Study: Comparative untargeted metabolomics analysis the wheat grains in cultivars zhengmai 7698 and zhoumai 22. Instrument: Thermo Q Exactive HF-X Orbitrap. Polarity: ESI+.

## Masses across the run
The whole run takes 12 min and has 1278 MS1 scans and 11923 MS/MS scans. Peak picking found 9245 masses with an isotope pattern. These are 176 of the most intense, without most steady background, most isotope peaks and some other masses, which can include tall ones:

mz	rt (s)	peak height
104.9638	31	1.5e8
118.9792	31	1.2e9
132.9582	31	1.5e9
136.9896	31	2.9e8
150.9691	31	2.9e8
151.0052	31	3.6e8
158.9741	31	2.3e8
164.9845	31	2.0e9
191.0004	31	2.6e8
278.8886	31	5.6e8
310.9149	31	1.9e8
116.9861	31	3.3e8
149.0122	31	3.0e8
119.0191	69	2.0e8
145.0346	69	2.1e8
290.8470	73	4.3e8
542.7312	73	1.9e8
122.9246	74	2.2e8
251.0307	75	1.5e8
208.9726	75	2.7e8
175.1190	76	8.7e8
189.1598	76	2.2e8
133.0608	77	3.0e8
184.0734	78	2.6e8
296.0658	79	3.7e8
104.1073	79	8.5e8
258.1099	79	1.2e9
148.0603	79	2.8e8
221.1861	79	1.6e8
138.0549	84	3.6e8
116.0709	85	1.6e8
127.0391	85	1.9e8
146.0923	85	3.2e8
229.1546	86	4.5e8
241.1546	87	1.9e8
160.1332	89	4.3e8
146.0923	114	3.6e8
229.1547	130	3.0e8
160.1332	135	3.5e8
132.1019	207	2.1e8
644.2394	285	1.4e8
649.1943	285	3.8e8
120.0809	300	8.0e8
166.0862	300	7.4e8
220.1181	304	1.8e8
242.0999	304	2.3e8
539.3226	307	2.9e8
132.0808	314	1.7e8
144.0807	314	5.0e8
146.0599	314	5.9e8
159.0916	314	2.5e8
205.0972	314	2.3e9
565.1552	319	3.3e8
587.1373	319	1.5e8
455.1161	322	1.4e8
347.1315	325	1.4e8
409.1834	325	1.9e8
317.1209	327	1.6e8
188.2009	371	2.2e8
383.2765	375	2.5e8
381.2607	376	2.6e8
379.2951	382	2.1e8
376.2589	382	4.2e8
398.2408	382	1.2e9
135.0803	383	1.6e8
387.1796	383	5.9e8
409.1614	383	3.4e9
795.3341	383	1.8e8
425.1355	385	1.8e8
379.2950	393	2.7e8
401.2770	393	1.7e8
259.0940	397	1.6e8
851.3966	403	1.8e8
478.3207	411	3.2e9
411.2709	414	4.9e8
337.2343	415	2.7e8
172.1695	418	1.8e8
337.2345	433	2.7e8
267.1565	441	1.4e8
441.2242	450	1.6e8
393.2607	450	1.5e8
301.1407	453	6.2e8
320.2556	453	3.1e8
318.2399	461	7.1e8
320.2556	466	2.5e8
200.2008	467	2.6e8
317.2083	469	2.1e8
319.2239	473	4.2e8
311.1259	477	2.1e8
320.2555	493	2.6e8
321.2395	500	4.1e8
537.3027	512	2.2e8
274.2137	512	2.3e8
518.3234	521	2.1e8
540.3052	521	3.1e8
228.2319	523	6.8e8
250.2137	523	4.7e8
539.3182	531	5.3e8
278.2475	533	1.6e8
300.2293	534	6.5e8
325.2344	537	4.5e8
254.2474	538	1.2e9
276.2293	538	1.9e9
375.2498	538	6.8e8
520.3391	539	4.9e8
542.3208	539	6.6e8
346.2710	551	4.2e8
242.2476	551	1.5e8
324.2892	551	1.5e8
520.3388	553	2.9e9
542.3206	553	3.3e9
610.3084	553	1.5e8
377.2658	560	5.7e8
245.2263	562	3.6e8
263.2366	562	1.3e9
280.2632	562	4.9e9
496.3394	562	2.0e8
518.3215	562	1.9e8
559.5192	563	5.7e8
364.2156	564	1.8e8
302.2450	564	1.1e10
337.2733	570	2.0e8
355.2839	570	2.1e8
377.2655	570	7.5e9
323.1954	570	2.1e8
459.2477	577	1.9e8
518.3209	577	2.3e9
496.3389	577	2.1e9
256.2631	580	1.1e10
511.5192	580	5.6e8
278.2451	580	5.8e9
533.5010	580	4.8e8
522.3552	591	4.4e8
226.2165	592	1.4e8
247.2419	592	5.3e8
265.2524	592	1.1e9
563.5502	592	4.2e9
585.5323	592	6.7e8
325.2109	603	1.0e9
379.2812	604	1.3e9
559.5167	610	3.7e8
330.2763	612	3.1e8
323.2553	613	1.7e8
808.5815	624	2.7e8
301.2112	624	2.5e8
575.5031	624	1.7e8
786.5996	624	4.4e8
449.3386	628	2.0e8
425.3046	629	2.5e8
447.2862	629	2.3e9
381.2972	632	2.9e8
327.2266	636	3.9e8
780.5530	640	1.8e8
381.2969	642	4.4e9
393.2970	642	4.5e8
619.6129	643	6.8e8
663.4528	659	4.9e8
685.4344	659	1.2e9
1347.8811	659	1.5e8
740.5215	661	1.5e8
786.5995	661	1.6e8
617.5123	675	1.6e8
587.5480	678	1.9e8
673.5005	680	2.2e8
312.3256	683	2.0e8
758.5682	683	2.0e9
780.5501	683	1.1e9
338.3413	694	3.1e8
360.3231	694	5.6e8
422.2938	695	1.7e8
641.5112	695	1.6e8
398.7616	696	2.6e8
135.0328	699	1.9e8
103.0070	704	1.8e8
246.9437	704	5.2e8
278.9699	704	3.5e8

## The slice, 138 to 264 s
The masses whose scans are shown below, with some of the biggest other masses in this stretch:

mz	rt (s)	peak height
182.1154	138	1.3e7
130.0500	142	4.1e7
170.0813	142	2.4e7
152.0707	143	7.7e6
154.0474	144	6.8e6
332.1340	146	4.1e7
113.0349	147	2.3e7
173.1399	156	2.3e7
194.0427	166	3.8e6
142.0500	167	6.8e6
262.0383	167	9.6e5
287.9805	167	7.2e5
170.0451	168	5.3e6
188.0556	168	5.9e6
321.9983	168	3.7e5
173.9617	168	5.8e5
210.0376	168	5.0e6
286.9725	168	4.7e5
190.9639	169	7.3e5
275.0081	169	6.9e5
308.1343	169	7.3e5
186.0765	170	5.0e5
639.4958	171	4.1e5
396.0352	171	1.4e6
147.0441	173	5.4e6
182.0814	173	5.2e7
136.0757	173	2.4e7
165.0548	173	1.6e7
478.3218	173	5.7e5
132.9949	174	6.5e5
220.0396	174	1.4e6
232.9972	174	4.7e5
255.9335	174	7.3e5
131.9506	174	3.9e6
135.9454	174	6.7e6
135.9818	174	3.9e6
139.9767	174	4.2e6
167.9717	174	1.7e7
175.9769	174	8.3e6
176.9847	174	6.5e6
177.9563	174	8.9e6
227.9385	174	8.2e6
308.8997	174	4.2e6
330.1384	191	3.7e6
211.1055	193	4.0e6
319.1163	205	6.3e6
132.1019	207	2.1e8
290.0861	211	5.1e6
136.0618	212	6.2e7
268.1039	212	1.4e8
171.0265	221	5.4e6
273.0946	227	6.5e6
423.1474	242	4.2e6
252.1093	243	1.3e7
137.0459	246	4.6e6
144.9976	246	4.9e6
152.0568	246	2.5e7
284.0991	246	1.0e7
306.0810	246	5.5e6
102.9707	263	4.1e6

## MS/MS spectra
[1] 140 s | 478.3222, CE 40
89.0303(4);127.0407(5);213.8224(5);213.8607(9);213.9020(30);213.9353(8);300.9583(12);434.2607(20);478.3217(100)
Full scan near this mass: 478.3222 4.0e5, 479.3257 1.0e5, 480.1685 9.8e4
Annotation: The ion is C33H40N3+. A better scan would help confirm this.

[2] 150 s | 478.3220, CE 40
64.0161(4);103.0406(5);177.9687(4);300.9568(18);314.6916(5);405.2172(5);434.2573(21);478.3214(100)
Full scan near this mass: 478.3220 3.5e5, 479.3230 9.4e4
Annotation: Best ion formula, uncertain: C33H40N3+. A better scan would help confirm this.

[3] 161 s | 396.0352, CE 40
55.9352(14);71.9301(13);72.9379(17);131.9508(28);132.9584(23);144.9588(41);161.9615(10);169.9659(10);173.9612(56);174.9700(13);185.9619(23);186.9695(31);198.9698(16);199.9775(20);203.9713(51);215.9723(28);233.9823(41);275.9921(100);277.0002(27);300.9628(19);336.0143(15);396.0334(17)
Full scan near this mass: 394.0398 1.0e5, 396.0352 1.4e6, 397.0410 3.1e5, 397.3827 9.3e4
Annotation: Likely inorganic or metal-containing ion. Estimated probability 0.80.

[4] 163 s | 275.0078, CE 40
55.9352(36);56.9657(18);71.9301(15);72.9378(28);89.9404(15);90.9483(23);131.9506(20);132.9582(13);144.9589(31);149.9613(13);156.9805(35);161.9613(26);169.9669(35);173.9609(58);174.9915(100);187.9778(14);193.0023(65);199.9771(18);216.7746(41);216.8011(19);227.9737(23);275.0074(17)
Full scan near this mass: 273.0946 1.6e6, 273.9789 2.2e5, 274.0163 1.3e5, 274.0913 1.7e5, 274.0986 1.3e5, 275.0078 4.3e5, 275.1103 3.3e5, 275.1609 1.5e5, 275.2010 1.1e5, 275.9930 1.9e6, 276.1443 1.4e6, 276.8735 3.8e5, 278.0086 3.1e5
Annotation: Likely inorganic or metal-containing ion. Estimated probability 0.80. The spectrum may be mixed.

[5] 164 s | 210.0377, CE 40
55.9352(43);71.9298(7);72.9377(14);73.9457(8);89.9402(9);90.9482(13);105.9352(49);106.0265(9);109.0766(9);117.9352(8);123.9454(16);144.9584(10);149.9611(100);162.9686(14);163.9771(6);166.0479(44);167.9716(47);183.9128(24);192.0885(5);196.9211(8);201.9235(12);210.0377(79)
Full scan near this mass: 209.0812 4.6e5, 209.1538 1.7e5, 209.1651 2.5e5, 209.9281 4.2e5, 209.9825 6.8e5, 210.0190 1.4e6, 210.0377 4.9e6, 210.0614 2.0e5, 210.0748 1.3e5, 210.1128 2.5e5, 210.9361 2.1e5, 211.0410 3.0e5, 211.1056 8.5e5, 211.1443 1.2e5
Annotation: The ion is C7H9NNaO5+. Another ion of the same compound would help confirm this. Some main peaks are unassigned, so the spectrum may be mixed.

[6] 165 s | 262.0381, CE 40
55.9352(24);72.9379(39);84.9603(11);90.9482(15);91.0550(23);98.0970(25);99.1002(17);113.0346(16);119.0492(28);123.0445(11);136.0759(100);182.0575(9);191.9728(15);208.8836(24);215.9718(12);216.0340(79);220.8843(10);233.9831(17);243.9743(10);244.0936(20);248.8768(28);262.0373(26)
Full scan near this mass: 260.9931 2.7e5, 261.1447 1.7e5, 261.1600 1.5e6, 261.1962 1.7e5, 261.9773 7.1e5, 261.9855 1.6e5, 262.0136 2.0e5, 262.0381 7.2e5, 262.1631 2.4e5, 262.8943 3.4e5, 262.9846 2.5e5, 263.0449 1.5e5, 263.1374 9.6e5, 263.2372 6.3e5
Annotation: [M+H]+ of C9H11NO6S; best candidate, uncertain: tyrosine O-sulfate, NC(Cc1ccc(OS(=O)(=O)O)cc1)C(=O)O. Estimated probability 0.62. Likely class: Carboxylic acids and derivatives. The spectrum may be mixed.
Peaks: 91.0550 C7H7+; 98.0970 C6H12N+; 119.0492 C8H7O+; 123.0445 C7H7O2+; 136.0759 C8H10NO+; 191.9728 C5H4O6S+•; 215.9718 C7H4O6S+•; 216.0340 C8H10NO4S+ (loss of CH2O2); 262.0373 precursor
Candidates for C9H11NO6S [M+H]+, with the chance of each: tyrosine O-sulfate, NC(Cc1ccc(OS(=O)(=O)O)cc1)C(=O)O 62%; N-sulfotyrosine, O=C(O)C(Cc1ccc(O)cc1)NS(=O)(=O)O 7%; something else 31%

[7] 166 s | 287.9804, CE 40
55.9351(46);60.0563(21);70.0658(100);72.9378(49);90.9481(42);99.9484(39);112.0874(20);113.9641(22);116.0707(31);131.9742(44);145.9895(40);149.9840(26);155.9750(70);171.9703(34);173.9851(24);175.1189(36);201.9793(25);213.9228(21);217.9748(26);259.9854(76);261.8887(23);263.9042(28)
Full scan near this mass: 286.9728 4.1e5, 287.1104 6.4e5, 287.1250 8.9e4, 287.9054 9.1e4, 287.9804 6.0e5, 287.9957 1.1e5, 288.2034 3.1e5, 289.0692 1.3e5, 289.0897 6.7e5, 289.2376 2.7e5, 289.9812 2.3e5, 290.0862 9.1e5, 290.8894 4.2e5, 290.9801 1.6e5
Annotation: Likely inorganic or metal-containing ion. Estimated probability 0.80.

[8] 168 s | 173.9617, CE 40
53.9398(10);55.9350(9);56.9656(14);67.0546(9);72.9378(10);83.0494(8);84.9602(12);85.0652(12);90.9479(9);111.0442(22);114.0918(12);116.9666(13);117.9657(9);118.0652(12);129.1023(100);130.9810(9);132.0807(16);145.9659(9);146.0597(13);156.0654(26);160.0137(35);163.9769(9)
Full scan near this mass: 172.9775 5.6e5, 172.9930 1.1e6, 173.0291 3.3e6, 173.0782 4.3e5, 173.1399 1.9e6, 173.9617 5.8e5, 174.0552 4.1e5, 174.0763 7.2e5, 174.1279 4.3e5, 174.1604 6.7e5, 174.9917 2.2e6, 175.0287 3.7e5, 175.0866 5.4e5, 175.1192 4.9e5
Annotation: No confident formula. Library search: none. The spectrum may be mixed.

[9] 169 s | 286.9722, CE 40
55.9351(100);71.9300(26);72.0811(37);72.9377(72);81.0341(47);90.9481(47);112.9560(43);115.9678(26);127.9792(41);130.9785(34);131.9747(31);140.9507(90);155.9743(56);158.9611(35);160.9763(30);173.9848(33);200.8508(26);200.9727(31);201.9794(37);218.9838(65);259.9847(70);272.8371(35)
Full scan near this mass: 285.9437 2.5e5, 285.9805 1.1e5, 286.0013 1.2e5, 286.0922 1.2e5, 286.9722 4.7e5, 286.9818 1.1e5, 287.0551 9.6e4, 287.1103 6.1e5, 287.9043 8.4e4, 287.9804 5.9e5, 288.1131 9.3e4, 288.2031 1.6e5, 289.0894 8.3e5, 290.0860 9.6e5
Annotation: Likely inorganic or metal-containing ion. Estimated probability 0.65. The spectrum may be mixed.

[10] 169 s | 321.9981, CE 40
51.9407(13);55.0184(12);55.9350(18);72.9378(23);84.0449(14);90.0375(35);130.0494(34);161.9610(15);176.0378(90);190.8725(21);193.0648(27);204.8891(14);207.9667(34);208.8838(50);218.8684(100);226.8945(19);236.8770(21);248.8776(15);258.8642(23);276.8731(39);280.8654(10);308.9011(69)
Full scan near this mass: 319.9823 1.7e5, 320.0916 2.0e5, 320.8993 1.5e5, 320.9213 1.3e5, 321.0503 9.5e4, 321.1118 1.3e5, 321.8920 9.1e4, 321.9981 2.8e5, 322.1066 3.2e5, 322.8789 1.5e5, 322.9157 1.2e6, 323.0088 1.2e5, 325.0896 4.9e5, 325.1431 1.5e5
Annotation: Likely inorganic or metal-containing ion. Estimated probability 0.80. The spectrum may be mixed.

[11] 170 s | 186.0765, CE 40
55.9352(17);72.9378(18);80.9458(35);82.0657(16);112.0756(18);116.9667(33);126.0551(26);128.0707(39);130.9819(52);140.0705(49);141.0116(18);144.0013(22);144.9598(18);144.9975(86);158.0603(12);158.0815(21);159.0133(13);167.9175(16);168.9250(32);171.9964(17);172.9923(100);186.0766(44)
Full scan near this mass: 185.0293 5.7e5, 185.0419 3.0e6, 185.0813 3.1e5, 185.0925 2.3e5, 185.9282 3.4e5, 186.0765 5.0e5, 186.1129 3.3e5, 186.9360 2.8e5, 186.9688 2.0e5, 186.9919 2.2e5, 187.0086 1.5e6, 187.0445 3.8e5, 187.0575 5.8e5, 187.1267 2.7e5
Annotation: Best ion formula, uncertain: C8H12NO4+. The call may need more than this one scan. Some main peaks are unassigned, so the spectrum may be mixed. The spectrum may be mixed.

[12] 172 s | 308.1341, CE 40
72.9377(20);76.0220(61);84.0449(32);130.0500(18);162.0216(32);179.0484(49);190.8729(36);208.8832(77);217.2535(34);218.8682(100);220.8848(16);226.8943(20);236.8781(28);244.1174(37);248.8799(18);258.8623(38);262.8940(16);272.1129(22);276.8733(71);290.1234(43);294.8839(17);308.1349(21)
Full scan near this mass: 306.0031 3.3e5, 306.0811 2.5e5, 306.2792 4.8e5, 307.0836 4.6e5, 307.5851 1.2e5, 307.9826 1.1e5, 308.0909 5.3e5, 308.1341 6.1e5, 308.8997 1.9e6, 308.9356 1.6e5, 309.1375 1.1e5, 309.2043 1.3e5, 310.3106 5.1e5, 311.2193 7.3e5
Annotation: Neutral losses: H2O to 290.1234. By mass alone: 130.0500 C5H8NO3+, 84.0449 C4H6NO+. Often a marker: 84.0449 (glutamate or glutamine fragment); isomers are possible. No confident formula. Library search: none. The spectrum may be mixed.

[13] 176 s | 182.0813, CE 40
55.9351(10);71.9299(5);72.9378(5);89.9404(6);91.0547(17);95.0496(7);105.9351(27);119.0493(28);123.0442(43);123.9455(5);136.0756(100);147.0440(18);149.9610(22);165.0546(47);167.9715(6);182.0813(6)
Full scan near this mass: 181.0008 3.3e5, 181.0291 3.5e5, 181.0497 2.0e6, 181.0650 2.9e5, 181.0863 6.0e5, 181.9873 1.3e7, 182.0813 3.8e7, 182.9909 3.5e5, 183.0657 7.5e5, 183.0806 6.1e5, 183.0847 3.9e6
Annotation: [M+H]+ of C9H11NO3, probably Tyrosine, NC(Cc1ccc(O)cc1)C(=O)O. Estimated probability 0.72. Likely class: Carboxylic acids and derivatives.
Peaks: 91.0547 C7H7+ benzyl/tropylium; 95.0496 C6H7O+ (loss of C3H5NO2); 119.0493 C8H7O+ (loss of CH5NO2); 123.0442 C7H7O2+ (loss of C2H5NO); 136.0756 C8H10NO+ tyrosine immonium; 147.0440 C9H7O2+ (loss of H2O + NH3); 165.0546 C9H9O3+ (loss of NH3); 182.0813 precursor
Candidates for C9H11NO3 [M+H]+, with the chance of each: Tyrosine, NC(Cc1ccc(O)cc1)C(=O)O 72%; something else 28%

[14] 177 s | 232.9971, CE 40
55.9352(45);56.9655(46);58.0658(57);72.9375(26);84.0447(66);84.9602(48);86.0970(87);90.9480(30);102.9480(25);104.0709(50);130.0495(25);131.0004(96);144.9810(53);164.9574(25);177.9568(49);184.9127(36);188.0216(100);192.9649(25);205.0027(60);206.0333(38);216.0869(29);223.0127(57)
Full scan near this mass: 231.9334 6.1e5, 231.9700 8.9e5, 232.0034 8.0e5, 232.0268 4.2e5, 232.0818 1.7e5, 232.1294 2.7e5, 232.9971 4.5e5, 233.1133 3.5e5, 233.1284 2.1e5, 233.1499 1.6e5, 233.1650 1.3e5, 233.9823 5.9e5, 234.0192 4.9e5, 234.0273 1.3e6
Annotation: Neutral losses: CO to 205.0027, C6H8O6 to 56.9655. By mass alone: 84.0447 C4H6NO+. Often a marker: 84.0447 (glutamate or glutamine fragment); isomers are possible. No confident formula. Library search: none. The spectrum may be mixed.

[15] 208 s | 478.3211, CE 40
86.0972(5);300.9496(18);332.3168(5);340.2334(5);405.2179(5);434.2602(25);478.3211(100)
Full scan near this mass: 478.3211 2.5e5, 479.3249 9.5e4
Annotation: C33H40N3+; most likely C33H39N3 as [M+H]+. No structure assigned.

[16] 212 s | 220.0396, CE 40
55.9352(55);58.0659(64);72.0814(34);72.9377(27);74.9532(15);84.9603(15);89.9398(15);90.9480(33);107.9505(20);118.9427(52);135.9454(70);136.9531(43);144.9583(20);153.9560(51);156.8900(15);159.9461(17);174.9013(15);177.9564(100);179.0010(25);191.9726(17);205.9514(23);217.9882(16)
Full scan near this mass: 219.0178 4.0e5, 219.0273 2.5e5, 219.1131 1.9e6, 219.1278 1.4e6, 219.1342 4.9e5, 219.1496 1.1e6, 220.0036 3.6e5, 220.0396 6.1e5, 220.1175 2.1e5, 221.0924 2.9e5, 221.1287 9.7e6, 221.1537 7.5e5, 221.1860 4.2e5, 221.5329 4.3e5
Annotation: Likely inorganic or metal-containing ion. Estimated probability 0.80. The spectrum may be mixed.

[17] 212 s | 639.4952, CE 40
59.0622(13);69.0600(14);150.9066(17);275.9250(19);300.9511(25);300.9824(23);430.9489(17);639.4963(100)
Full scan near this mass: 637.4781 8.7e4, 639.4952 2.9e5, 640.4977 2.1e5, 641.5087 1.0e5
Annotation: Best ion formula, uncertain: C39H68NaO5+. Another ion of the same compound would help confirm this. Some main peaks are unassigned, so the spectrum may be mixed.

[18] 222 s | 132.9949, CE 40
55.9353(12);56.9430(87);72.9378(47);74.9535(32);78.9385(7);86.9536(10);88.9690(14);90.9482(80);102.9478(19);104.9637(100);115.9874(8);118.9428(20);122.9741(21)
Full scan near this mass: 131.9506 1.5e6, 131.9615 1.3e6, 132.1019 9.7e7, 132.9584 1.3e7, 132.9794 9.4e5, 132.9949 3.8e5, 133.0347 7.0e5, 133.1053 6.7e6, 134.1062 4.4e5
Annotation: Likely inorganic or metal-containing ion. Estimated probability 0.80. The spectrum may be mixed.

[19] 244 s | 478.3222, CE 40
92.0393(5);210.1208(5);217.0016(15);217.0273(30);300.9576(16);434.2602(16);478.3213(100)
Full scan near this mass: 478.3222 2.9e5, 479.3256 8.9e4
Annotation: Best ion formula, uncertain: C33H40N3+. A better scan would help confirm this.

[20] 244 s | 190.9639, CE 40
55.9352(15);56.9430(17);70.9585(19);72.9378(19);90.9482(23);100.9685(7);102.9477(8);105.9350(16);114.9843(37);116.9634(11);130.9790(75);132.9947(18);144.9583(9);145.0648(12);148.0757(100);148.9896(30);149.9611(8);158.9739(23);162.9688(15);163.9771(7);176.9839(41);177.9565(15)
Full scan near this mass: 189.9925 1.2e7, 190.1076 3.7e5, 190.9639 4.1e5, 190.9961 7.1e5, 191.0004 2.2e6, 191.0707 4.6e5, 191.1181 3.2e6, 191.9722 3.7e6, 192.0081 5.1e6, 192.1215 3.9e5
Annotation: Likely inorganic or metal-containing ion. Estimated probability 0.80. The spectrum may be mixed.

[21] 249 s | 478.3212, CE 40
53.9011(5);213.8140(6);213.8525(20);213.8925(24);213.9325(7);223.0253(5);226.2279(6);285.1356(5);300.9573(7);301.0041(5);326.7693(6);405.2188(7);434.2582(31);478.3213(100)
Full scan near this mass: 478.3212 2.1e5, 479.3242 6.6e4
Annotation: [M+H]+ of C33H39N3; best candidate, uncertain: CCN=C1C=CC(=C(c2ccc(N(CC)CC)cc2)c2ccc(N(CC)CC)cc2)c2ccccc21.

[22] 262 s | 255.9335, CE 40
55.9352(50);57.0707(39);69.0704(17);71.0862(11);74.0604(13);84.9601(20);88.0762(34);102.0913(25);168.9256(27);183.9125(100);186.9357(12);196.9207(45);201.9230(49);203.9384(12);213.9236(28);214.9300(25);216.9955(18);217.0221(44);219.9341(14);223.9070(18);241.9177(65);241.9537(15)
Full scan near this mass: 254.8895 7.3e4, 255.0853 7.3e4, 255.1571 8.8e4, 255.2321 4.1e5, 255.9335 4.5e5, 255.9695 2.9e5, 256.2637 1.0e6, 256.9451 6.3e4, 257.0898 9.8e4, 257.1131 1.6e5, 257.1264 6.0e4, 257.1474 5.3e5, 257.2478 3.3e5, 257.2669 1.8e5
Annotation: Likely inorganic or metal-containing ion. Estimated probability 0.80. The spectrum may be mixed.

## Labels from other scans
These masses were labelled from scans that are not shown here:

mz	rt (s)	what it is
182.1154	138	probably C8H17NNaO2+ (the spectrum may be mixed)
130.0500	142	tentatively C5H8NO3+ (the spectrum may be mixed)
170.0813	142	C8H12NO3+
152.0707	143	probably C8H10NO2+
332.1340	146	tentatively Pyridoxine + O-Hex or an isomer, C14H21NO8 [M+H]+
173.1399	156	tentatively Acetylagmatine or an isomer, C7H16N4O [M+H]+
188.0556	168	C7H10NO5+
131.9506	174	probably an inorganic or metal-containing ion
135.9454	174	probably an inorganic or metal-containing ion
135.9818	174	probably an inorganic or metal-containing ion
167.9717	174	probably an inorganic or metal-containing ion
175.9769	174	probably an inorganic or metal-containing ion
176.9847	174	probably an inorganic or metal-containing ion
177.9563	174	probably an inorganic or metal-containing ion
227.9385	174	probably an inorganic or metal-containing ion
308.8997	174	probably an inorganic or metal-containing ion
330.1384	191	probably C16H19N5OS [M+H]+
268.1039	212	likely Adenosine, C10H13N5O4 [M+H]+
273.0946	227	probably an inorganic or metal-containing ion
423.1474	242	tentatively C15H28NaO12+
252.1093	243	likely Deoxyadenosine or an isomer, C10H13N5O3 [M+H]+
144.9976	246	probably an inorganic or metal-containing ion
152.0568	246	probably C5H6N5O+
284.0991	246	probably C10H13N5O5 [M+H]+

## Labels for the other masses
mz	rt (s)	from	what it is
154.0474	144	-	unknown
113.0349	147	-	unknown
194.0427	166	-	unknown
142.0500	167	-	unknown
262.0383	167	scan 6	tentatively tyrosine O-sulfate, C9H11NO6S [M+H]+ (the spectrum may be mixed)
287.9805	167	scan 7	probably an inorganic or metal-containing ion
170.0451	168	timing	probably [M+H-H2O]+ of the molecule that gives 188.0556 (C7H9NO5)
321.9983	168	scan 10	probably an inorganic or metal-containing ion
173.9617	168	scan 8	unknown
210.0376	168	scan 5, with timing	probably [M+Na]+ of the molecule that gives 188.0556 (C7H9NO5)
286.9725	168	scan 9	probably an inorganic or metal-containing ion
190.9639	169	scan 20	probably an inorganic or metal-containing ion
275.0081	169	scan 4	probably an inorganic or metal-containing ion
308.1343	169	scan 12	unknown
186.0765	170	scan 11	tentatively C8H12NO4+ (the spectrum may be mixed)
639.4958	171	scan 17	tentatively C39H68NaO5+ (the spectrum may be mixed)
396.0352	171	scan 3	probably an inorganic or metal-containing ion
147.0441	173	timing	probably an in-source fragment of the molecule that gives 182.0814 (likely Tyrosine)
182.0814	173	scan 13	likely Tyrosine, C9H11NO3 [M+H]+
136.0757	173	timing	probably an in-source fragment of the molecule that gives 182.0814 (likely Tyrosine)
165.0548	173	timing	probably [M+H-NH3]+ of the molecule that gives 182.0814 (likely Tyrosine)
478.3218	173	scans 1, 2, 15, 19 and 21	tentatively CCN=C1C=CC(=C(c2ccc(N(CC)CC)cc2)c2ccc(N(CC)CC)cc2)c2ccccc21, C33H39N3 [M+H]+, usually a lab contaminant
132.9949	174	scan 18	probably an inorganic or metal-containing ion
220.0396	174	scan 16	probably an inorganic or metal-containing ion
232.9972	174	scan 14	unknown
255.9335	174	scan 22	probably an inorganic or metal-containing ion
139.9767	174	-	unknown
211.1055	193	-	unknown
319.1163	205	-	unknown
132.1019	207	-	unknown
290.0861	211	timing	probably [M+Na]+ of the molecule that gives 268.1039 (likely Adenosine)
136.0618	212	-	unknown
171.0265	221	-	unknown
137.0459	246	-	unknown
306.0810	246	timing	probably [M+Na]+ of the molecule that gives 284.0991 (C10H13N5O5)
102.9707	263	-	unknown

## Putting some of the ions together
- At 168 s, 3 masses probably come from one molecule, C7H9NO5: 188.0556 [M+H]+, 210.0376 [M+Na]+ and 170.0451 [M+H-H2O]+.
- At 173 s, 4 masses probably come from one molecule, likely Tyrosine (C9H11NO3): 182.0814 [M+H]+, 165.0548 [M+H-NH3]+, 136.0757 fragment and 147.0441 fragment.
- At 212 s, 2 masses probably come from one molecule, likely Adenosine (C10H13N5O4): 268.1039 [M+H]+ and 290.0861 [M+Na]+.
- At 246 s, 2 masses probably come from one molecule, C10H13N5O5: 284.0991 [M+H]+ and 306.0810 [M+Na]+.